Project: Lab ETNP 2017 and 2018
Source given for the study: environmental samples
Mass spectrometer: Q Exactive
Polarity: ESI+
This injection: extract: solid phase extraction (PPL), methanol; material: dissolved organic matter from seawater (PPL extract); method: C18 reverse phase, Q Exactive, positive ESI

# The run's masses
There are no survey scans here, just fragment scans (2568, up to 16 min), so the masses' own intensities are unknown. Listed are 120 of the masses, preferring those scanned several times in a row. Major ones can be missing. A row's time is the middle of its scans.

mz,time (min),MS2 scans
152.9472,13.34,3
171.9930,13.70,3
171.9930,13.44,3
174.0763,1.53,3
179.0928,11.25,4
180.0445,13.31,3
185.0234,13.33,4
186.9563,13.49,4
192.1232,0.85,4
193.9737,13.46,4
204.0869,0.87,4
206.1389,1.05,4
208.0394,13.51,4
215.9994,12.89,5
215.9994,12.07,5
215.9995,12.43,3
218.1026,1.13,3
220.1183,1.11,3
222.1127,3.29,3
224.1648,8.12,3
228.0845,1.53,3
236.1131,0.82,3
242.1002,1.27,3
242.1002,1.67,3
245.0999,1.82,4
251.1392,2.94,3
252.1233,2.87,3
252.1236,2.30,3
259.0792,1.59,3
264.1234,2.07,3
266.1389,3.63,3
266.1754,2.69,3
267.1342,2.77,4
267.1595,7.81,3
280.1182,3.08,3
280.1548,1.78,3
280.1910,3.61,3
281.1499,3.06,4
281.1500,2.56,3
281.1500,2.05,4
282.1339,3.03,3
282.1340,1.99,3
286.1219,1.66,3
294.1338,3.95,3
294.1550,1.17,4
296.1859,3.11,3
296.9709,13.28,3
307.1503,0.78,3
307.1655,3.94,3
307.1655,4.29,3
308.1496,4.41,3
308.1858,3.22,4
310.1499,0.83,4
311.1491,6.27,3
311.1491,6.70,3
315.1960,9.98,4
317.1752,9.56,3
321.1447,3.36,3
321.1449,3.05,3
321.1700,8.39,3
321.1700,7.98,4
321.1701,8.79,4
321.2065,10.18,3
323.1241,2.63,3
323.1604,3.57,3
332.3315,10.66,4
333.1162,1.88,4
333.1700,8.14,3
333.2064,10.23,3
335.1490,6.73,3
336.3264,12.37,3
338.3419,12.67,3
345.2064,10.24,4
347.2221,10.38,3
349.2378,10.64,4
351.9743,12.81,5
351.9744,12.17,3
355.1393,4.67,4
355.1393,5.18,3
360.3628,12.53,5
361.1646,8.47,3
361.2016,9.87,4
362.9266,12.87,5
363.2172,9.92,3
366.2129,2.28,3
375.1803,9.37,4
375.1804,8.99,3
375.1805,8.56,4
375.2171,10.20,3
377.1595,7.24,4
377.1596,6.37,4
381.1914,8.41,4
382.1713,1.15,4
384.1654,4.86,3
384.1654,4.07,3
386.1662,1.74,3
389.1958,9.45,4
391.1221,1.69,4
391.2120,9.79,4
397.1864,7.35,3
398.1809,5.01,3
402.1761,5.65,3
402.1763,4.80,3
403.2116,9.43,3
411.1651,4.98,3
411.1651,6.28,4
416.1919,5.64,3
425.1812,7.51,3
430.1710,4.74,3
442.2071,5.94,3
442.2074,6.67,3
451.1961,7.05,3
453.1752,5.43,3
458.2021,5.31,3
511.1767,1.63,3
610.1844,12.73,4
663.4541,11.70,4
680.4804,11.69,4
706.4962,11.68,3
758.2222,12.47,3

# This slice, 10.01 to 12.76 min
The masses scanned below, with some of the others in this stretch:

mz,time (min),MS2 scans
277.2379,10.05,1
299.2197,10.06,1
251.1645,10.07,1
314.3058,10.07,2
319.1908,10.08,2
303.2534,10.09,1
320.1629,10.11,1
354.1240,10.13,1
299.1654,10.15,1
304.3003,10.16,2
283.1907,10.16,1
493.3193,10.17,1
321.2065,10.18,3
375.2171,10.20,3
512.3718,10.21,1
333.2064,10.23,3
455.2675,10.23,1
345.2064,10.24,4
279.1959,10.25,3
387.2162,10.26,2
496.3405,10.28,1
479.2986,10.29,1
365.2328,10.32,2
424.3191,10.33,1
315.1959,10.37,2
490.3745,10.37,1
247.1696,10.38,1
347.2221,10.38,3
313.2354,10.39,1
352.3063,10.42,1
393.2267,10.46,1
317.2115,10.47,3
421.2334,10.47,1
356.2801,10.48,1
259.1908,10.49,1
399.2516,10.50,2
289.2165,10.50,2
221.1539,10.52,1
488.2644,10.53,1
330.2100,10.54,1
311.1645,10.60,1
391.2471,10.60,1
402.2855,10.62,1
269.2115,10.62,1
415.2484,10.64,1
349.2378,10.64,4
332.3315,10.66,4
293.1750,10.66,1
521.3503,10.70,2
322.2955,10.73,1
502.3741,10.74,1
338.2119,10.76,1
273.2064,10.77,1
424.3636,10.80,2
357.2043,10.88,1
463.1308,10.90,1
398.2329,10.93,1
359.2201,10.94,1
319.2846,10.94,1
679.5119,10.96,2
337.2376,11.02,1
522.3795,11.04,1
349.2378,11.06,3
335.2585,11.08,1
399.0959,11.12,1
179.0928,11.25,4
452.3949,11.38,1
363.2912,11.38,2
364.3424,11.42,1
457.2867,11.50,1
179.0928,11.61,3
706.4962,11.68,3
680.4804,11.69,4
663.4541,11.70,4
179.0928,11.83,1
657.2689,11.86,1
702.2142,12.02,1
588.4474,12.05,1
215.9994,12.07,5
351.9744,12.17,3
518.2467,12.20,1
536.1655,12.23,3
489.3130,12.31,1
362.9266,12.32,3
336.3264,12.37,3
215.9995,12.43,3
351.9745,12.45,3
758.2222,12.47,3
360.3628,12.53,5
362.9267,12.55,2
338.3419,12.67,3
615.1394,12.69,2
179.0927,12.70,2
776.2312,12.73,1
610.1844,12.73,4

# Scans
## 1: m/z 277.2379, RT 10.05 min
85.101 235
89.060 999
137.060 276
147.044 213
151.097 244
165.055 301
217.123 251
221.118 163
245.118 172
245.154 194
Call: Tentatively 2-[2-(2-nonoxyethoxy)ethoxy]ethanol, CCCCCCCCCOCCOCCOCCO or a related isomer (C15H32O4, [M+H]+).

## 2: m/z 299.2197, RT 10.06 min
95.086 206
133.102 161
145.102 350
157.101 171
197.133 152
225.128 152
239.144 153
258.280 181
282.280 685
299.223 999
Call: Elutes with scan 1, and the two masses fit one molecule, C15H32O4, as [M+H]+ there and [M+Na]+ here. Without that clue: By mass alone: 95.086 C7H11+.

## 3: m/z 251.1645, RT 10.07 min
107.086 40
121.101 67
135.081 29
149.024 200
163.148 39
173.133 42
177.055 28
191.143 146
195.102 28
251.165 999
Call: Likely formula C15H22O3 ([M+H]+, ion C15H23O3+). Estimated probability 0.88.
Peak formulas, by exact mass:
  251.165 C15H23O3+ precursor
  195.102 C11H15O3+ loss of C4H8
  191.143 C13H19O+ loss of C2H4O2
  173.133 C13H17+ loss of C2H6O3
  163.148 C12H19+ loss of C3H4O3
  135.081 C9H11O+ loss of C6H12O2
  121.101 C9H13+ loss of C6H10O3
  107.086 C8H11+ loss of C7H12O3

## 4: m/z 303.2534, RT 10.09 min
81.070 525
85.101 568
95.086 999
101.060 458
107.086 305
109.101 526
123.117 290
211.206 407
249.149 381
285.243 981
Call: Tentatively the lipid MG 14:0 (C17H34O4, [M+H]+). Estimated probability 0.61.
Peak formulas, by exact mass:
  285.243 C17H33O3+ loss of H2O
  211.206 C14H27O+ loss of C3H8O3
  123.117 C9H15+
  109.101 C8H13+
  107.086 C8H11+
  101.060 C5H9O2+
  95.086 C7H11+
  85.101 C6H13+
  81.070 C6H9+

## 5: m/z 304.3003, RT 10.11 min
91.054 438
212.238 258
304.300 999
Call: [M]+ of C21H38N: Benzododecinium, CCCCCCCCCCCC[N+](C)(C)Cc1ccccc1, or an isomer much like it. Estimated probability 0.97. Class: Benzene and substituted derivatives.
Peak formulas, by exact mass:
  304.300 C21H38N+ precursor
  212.238 C14H30N+ loss of C7H8
  91.054 C7H7+

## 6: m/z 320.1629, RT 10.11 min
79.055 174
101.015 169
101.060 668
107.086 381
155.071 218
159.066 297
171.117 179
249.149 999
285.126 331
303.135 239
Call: Best ion formula, uncertain: C15H27ClNO4+. Estimated probability 0.56.
Peak formulas, by exact mass:
  303.135 C15H24ClO4+ loss of NH3
  285.126 C15H22ClO3+ loss of H2O + NH3
  171.117 C13H15+
  159.066 C7H11O4+ loss of C8H16ClN
  155.071 C8H11O3+ loss of C7H16ClNO
  107.086 C8H11+
  101.060 C5H9O2+
  101.015 C5H6Cl+
  79.055 C6H7+

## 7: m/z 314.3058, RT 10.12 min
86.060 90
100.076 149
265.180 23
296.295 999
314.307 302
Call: Tentatively the lipid SPB 19:1;O2 (C19H39NO2, [M+H]+). Estimated probability 0.57.
Peak formulas, by exact mass:
  314.307 C19H40NO2+ precursor
  296.295 C19H38NO+ loss of H2O
  100.076 C5H10NO+
  86.060 C4H8NO+

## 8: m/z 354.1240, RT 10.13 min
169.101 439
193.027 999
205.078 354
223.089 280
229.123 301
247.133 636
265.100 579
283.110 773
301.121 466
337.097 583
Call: Likely calcium adduct ion: CaC16H23N2O3Na+. Estimated probability 0.62.

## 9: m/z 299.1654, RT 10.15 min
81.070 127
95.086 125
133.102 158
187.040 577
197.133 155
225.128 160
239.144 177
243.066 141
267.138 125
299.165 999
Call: Likely calcium adduct ion: CaC14H26N3Na+. Estimated probability 0.56.

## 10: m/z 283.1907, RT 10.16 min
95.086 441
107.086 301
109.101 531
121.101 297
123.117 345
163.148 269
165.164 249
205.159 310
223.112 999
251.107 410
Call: Likely formula C16H26O4 ([M+H]+, ion C16H27O4+). Estimated probability 0.87.
Peak formulas, by exact mass:
  205.159 C14H21O+ loss of C2H6O3
  165.164 C12H21+ loss of C4H6O4
  163.148 C12H19+ loss of C4H8O4
  123.117 C9H15+ loss of C7H12O4
  121.101 C9H13+ loss of C7H14O4
  109.101 C8H13+ loss of C8H14O4
  107.086 C8H11+ loss of C8H16O4
  95.086 C7H11+ loss of C9H16O4

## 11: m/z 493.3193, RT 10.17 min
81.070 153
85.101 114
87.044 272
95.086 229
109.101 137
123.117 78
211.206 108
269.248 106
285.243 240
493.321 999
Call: Formula candidates: C25H49O7S+, score 0.20. By mass alone: 123.117 C9H15+, 109.101 C8H13+, 95.086 C7H11+, 87.044 C4H7O2+, 85.101 C6H13+, 81.070 C6H9+.

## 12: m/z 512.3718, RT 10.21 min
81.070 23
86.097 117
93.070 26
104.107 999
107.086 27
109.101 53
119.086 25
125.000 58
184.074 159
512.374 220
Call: Composition C25H55NO7P+; not identified further. Estimated probability 0.96.
Peak formulas, by exact mass:
  512.374 C25H55NO7P+ precursor
  184.074 C5H15NO4P+
  125.000 C2H6O4P+
  109.101 C8H13+
  104.107 C5H14NO+
  86.097 C5H12N+

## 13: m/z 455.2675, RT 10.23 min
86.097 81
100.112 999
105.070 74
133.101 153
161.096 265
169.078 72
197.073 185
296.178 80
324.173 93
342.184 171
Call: By mass alone: 133.101 C10H13+, 105.070 C8H9+, 100.112 C6H14N+, 86.097 C5H12N+.

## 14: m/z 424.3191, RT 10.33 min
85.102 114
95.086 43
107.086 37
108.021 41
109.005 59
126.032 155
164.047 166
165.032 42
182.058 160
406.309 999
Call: Likely formula C21H46NO5P ([M+H]+, ion C21H47NO5P+). Estimated probability 0.95.
Peak formulas, by exact mass:
  406.309 C21H45NO4P+ loss of H2O
  182.058 C5H13NO4P+
  165.032 C5H10O4P+
  164.047 C5H11NO3P+
  126.032 C2H9NO3P+
  109.005 C2H6O3P+
  95.086 C7H11+
  85.102 C6H13+
Chance of each structure for C21H46NO5P [M+H]+:
  CCCCCCCCCCCCCCCCOCC(O)COP(=O)(O)CCN (in silico) 17%
  other 83%

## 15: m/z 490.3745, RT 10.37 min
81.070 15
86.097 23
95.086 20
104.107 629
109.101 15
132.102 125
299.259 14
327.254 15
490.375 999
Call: Composition C26H52NO7+; not identified further. Estimated probability 0.99.
Peak formulas, by exact mass:
  490.375 C26H52NO7+ precursor
  132.102 C6H14NO2+
  104.107 C5H14NO+

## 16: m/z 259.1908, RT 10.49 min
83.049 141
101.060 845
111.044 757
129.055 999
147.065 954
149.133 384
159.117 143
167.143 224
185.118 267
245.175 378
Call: Likely formula C14H26O4 ([M+H]+, ion C14H27O4+). Estimated probability 0.96.
Peak formulas, by exact mass:
  245.175 C13H25O4+ loss of CH2
  185.118 C10H17O3+ loss of C4H10O
  167.143 C11H19O+ loss of C3H8O3
  159.117 C12H15+
  149.133 C11H17+
  147.065 C6H11O4+ loss of C8H16
  129.055 C6H9O3+ loss of C8H18O
  111.044 C6H7O2+
  101.060 C5H9O2+ loss of C9H18O2
  83.049 C5H7O+ loss of C9H20O3

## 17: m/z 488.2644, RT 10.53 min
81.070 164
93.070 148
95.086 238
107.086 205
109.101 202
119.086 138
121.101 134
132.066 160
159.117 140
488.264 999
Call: Best ion formula, uncertain: C27H38NO7+. Estimated probability 0.73.
Peak formulas, by exact mass:
  488.264 C27H38NO7+ precursor
  159.117 C12H15+
  132.066 C5H10NO3+
  121.101 C9H13+
  119.086 C9H11+
  109.101 C8H13+
  107.086 C8H11+
  95.086 C7H11+
  93.070 C7H9+
  81.070 C6H9+

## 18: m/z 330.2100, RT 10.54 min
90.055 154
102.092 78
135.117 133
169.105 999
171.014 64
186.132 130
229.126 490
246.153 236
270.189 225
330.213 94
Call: Likely formula C17H31NO3S ([M+H]+, ion C17H32NO3S+). Estimated probability 0.93.
Peak formulas, by exact mass:
  330.213 C17H32NO3S+ precursor
  270.189 C15H28NOS+ loss of C2H4O2
  246.153 C12H24NO2S+ loss of C5H8O
  229.126 C12H21O2S+ loss of C5H11NO
  186.132 C10H20NS+ loss of C7H12O3
  169.105 C10H17S+ loss of C7H15NO3
  135.117 C10H15+ loss of C7H17NO3S
  102.092 C5H12NO+
  90.055 C3H8NO2+

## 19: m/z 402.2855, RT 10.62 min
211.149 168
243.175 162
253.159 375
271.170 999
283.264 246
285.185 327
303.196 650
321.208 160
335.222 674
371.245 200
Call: Likely formula C21H36O6 ([M+NH4]+, ion C21H40NO6+). Estimated probability 0.97.
Peak formulas, by exact mass:
  371.245 C20H35O6+ loss of CH5N
  335.222 C20H31O4+
  303.196 C19H27O3+
  285.185 C19H25O2+
  283.264 C18H35O2+ loss of C3H5NO4
  271.170 C18H23O2+
  211.149 C16H19+

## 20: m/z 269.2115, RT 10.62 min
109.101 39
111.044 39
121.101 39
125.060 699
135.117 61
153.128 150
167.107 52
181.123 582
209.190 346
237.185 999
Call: Composition C16H29O3+; not identified further. Estimated probability 0.99.
Peak formulas, by exact mass:
  237.185 C15H25O2+ loss of CH4O
  209.190 C14H25O+ loss of C2H4O2
  181.123 C11H17O2+ loss of C5H12O
  167.107 C10H15O2+ loss of C6H14O
  153.128 C10H17O+ loss of C6H12O2
  135.117 C10H15+ loss of C6H14O3
  125.060 C7H9O2+ loss of C9H20O

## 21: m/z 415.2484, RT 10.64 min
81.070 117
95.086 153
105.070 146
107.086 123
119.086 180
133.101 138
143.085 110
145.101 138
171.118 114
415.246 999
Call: Best ion formula, uncertain: C25H35O5+. Estimated probability 0.76.
Peak formulas, by exact mass:
  415.246 C25H35O5+ precursor
  171.118 C13H15+
  145.101 C11H13+
  143.085 C11H11+
  133.101 C10H13+
  119.086 C9H11+
  107.086 C8H11+
  105.070 C8H9+
  95.086 C7H11+
  81.070 C6H9+

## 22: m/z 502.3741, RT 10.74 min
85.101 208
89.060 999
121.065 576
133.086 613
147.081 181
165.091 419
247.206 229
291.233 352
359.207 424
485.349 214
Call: Composition C27H52NO7+; not identified further. Estimated probability 1.00.
Peak formulas, by exact mass:
  485.349 C27H49O7+ loss of NH3
  359.207 C18H31O7+ loss of C9H21N
  247.206 C17H27O+
  165.091 C10H13O2+
  147.081 C10H11O+
  121.065 C8H9O+
  85.101 C6H13+

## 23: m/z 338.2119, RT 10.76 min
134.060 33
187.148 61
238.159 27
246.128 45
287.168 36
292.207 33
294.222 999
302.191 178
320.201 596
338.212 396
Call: Composition C22H28NO2+; not identified further. Estimated probability 1.00.
Peak formulas, by exact mass:
  338.212 C22H28NO2+ precursor
  320.201 C22H26NO+ loss of H2O
  302.191 C22H24N+ loss of 2 H2O
  294.222 C21H28N+ loss of CO2
  187.148 C14H19+ loss of C8H9NO2

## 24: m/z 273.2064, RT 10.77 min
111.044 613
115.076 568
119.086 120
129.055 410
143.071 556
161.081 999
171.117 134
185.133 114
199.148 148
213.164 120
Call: Likely formula C15H28O4 ([M+H]+, ion C15H29O4+). Estimated probability 0.92.
Peak formulas, by exact mass:
  185.133 C14H17+
  171.117 C13H15+
  161.081 C7H13O4+ loss of C8H16
  143.071 C7H11O3+ loss of C8H18O
  129.055 C6H9O3+ loss of C9H20O
  119.086 C9H11+
  115.076 C6H11O2+ loss of C9H18O2
  111.044 C6H7O2+

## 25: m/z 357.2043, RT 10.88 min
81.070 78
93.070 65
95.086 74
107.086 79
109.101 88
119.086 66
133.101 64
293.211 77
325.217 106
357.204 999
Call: Likely formula C20H30O4 ([M+Na]+, ion C20H30NaO4+). Estimated probability 0.73.
Peak formulas, by exact mass:
  357.204 C20H30NaO4+ precursor
  293.211 C18H29O3+ loss of C2HNaO
  133.101 C10H13+
  119.086 C9H11+
  109.101 C8H13+
  107.086 C8H11+
  95.086 C7H11+
  93.070 C7H9+
  81.070 C6H9+

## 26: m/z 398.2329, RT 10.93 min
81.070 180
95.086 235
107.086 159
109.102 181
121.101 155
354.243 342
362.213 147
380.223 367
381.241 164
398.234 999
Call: Composition C24H32NO4+; not identified further. Estimated probability 0.99.
Peak formulas, by exact mass:
  398.234 C24H32NO4+ precursor
  380.223 C24H30NO3+ loss of H2O
  362.213 C24H28NO2+ loss of 2 H2O
  354.243 C23H32NO2+ loss of CO2
  121.101 C9H13+
  109.102 C8H13+
  107.086 C8H11+
  95.086 C7H11+
  81.070 C6H9+

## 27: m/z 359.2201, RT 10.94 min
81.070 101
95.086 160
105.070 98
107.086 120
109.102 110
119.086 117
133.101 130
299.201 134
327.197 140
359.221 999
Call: Best ion formula, uncertain: C20H32NaO4+. Estimated probability 0.54.
Peak formulas, by exact mass:
  359.221 C20H32NaO4+ precursor
  299.201 C20H27O2+
  133.101 C10H13+
  119.086 C9H11+
  109.102 C8H13+
  107.086 C8H11+
  105.070 C8H9+
  95.086 C7H11+
  81.070 C6H9+

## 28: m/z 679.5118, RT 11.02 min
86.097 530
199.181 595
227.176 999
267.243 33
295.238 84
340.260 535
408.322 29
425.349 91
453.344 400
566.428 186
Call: Composition C36H67N6O6+; not identified further. Estimated probability 0.99.
Peak formulas, by exact mass:
  566.428 C30H56N5O5+ loss of C6H11NO
  453.344 C24H45N4O4+
  425.349 C23H45N4O3+
  340.260 C18H34N3O3+
  295.238 C17H31N2O2+
  227.176 C12H23N2O2+
  199.181 C11H23N2O+
  86.097 C5H12N+

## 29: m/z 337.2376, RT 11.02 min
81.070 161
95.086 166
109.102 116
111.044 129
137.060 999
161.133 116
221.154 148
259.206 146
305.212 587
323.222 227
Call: Composition C20H33O4+; not identified further. Estimated probability 1.00.
Peak formulas, by exact mass:
  323.222 C19H31O4+ loss of CH2
  305.212 C19H29O3+ loss of CH4O
  259.206 C18H27O+ loss of C2H6O3
  221.154 C14H21O2+ loss of C6H12O2
  161.133 C12H17+ loss of C8H16O4
  137.060 C8H9O2+
  111.044 C6H7O2+
  109.102 C8H13+
  95.086 C7H11+
  81.070 C6H9+

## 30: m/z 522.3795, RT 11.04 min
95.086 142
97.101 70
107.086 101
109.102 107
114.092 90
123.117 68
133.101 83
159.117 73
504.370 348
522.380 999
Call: Likely formula C30H51NO6 ([M+H]+, ion C30H52NO6+). Estimated probability 0.88.
Peak formulas, by exact mass:
  522.380 C30H52NO6+ precursor
  504.370 C30H50NO5+ loss of H2O
  159.117 C12H15+
  133.101 C10H13+
  123.117 C9H15+
  114.092 C6H12NO+
  109.102 C8H13+
  107.086 C8H11+
  97.101 C7H13+
  95.086 C7H11+

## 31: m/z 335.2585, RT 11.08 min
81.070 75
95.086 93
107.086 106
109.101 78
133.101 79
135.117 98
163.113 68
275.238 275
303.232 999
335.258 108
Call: Likely formula C21H34O3 ([M+H]+, ion C21H35O3+). Estimated probability 0.89.
Peak formulas, by exact mass:
  335.258 C21H35O3+ precursor
  303.232 C20H31O2+ loss of CH4O
  275.238 C19H31O+ loss of C2H4O2
  163.113 C11H15O+ loss of C10H20O2
  135.117 C10H15+
  133.101 C10H13+
  109.101 C8H13+
  107.086 C8H11+
  95.086 C7H11+
  81.070 C6H9+

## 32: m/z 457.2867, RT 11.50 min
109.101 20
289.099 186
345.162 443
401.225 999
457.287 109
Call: Likely formula C28H41O3P ([M+H]+, ion C28H42O3P+). Estimated probability 0.71.
Peak formulas, by exact mass:
  457.287 C28H42O3P+ precursor
  401.225 C24H34O3P+ loss of C4H8
  345.162 C20H26O3P+ loss of C8H16
  289.099 C16H18O3P+ loss of C12H24
Chance of each structure for C28H41O3P [M+H]+:
  CC(C)(C)c1cc(C(C)(C)C)c2op(O)oc3c(C(C)(C)C)cc(C(C)(C)C)cc3c2c1 27%
  other 73%

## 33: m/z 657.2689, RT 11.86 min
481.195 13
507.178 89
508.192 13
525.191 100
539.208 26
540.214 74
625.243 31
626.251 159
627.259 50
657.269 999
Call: Likely formula C37H38N4O6 ([M+Na]+, ion C37H38N4NaO6+). Another ion of the same compound would help confirm this. Estimated probability 0.87.
Peak formulas, by exact mass:
  657.269 C37H38N4NaO6+ precursor
  627.259 C36H36N4NaO5+ loss of CH2O
  626.251 C36H35N4NaO5+•
  625.243 C36H34N4NaO5+ loss of CH4O
  539.208 C34H27N4O3+
  525.191 C31H26N4NaO3+ loss of C6H12O3
  508.192 C35H26NO3+
  507.178 C30H28NaO6+ loss of C7H10N4

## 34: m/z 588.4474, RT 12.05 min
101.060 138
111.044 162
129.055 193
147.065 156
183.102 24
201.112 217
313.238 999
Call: Likely formula C32H58O8 ([M+NH4]+, ion C32H62NO8+). Estimated probability 0.98.
Peak formulas, by exact mass:
  313.238 C18H33O4+
  201.112 C10H17O4+
  147.065 C6H11O4+
  129.055 C6H9O3+
  111.044 C6H7O2+
  101.060 C5H9O2+

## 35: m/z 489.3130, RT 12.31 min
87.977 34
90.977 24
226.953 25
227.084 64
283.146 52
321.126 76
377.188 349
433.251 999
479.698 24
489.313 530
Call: Likely formula C29H45O4P ([M+H]+, ion C29H46O4P+). Estimated probability 0.87.
Peak formulas, by exact mass:
  489.313 C29H46O4P+ precursor
  433.251 C25H38O4P+ loss of C4H8
  377.188 C21H30O4P+ loss of C8H16
  321.126 C17H22O4P+ loss of C12H24
  283.146 C15H24O3P+
  227.084 C11H16O3P+
Chance of each structure for C29H45O4P [M+H]+:
  bis(2,4-ditert-butylphenyl) methyl phosphate, COP(=O)(Oc1ccc(C(C)(C)C)cc1C(C)(C)C)Oc1ccc(C(C)(C)C)cc1C(C)(C)C 37%
  other 63%

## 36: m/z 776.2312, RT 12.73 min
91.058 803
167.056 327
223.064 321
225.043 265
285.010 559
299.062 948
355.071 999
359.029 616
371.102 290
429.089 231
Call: Reads as siloxane background ion. Estimated probability 0.95.

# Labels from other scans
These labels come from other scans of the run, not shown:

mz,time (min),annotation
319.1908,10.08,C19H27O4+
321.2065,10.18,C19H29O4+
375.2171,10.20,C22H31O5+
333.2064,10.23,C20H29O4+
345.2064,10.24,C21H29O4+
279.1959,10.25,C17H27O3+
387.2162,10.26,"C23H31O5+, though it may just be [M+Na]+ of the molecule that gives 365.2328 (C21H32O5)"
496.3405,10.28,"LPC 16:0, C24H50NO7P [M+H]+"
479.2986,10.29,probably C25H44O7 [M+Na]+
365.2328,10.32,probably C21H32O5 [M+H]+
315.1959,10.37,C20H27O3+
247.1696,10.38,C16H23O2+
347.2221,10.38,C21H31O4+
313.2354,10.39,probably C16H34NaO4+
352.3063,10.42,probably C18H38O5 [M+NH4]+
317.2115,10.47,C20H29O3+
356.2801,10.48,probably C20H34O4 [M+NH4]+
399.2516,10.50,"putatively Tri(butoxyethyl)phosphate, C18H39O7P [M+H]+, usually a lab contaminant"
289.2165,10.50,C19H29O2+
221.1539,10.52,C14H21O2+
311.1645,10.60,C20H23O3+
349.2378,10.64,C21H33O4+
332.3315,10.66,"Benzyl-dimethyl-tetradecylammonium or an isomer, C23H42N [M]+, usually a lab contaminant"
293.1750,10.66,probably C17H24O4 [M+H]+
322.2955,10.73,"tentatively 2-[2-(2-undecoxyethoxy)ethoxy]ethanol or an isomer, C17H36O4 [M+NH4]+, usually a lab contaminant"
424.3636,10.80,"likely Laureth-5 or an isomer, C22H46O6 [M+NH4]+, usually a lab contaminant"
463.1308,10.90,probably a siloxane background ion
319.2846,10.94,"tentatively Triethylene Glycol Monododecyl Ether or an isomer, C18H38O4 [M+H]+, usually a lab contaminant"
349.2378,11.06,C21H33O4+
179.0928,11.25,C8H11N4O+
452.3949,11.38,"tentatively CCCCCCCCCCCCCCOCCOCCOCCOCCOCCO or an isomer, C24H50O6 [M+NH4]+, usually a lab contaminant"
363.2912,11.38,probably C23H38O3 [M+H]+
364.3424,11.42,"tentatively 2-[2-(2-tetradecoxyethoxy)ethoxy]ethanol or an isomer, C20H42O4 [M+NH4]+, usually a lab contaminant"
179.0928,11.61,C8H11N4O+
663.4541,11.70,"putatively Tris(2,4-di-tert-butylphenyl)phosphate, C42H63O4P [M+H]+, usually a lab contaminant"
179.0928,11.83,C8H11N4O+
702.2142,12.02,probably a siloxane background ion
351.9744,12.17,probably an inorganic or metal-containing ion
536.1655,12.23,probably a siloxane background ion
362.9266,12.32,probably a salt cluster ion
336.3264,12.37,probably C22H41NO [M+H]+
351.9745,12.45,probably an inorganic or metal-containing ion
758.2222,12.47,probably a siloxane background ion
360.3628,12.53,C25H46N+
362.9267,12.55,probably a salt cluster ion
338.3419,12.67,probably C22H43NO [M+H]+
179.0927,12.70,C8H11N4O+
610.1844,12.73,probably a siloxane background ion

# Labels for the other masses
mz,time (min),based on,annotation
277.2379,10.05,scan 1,"tentatively 2-[2-(2-nonoxyethoxy)ethoxy]ethanol or an isomer, C15H32O4 [M+H]+, usually a lab contaminant"
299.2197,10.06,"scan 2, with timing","probably [M+Na]+ of the molecule that gives 277.2379 (tentatively 2-[2-(2-nonoxyethoxy)ethoxy]ethanol or an isomer), usually a lab contaminant"
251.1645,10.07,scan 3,probably C15H22O3 [M+H]+
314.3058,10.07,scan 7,"tentatively SPB 19:1;O2, C19H39NO2 [M+H]+"
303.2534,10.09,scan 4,"tentatively MG 14:0, C17H34O4 [M+H]+"
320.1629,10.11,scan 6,tentatively C15H27ClNO4+
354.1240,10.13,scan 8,probably a calcium adduct ion
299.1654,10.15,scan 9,probably a calcium adduct ion
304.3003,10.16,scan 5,"Benzododecinium or an isomer, C21H38N [M]+, usually a lab contaminant"
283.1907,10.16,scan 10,probably C16H26O4 [M+H]+
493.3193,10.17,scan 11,unlabelled
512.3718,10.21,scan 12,C25H55NO7P+
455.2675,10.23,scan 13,unlabelled
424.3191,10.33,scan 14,probably C21H46NO5P [M+H]+
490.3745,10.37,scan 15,C26H52NO7+
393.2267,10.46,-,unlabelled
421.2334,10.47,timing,"probably [M+Na]+ of the molecule that gives 399.2516 (putatively Tri(butoxyethyl)phosphate), usually a lab contaminant"
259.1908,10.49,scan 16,probably C14H26O4 [M+H]+
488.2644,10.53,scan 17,tentatively C27H38NO7+
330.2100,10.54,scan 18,probably C17H31NO3S [M+H]+
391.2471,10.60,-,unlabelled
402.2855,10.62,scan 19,probably C21H36O6 [M+NH4]+
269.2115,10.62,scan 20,C16H29O3+
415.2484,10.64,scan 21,tentatively C25H35O5+
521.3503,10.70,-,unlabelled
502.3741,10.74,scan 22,C27H52NO7+
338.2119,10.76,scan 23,C22H28NO2+
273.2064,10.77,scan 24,probably C15H28O4 [M+H]+
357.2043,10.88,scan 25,probably C20H30O4 [M+Na]+
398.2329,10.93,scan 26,C24H32NO4+
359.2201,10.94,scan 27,tentatively C20H32NaO4+
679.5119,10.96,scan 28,C36H67N6O6+
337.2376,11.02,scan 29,C20H33O4+
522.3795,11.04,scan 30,probably C30H51NO6 [M+H]+
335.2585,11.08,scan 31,probably C21H34O3 [M+H]+
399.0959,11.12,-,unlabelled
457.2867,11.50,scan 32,probably C28H41O3P [M+H]+
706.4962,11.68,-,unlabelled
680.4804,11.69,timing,"probably [M+NH4]+ of the molecule that gives 663.4541 (putatively Tris(2,4-di-tert-butylphenyl)phosphate), usually a lab contaminant"
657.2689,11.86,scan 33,probably C37H38N4O6 [M+Na]+
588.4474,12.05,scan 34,probably C32H58O8 [M+NH4]+
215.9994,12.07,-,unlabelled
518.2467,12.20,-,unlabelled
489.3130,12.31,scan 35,probably C29H45O4P [M+H]+
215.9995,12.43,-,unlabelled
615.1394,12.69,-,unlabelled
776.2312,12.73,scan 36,probably a siloxane background ion

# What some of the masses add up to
- At 10.05 min, 2 masses probably come from one molecule, tentatively 2-[2-(2-nonoxyethoxy)ethoxy]ethanol or an isomer (C15H32O4), usually a lab contaminant: 277.2379 [M+H]+ and 299.2197 [M+Na]+.
- At 10.50 min, 2 masses probably come from one molecule, putatively Tri(butoxyethyl)phosphate (C18H39O7P), usually a lab contaminant: 399.2516 [M+H]+ and 421.2334 [M+Na]+.
- At 11.70 min, 2 masses probably come from one molecule, putatively Tris(2,4-di-tert-butylphenyl)phosphate (C42H63O4P), usually a lab contaminant: 663.4541 [M+H]+ and 680.4804 [M+NH4]+.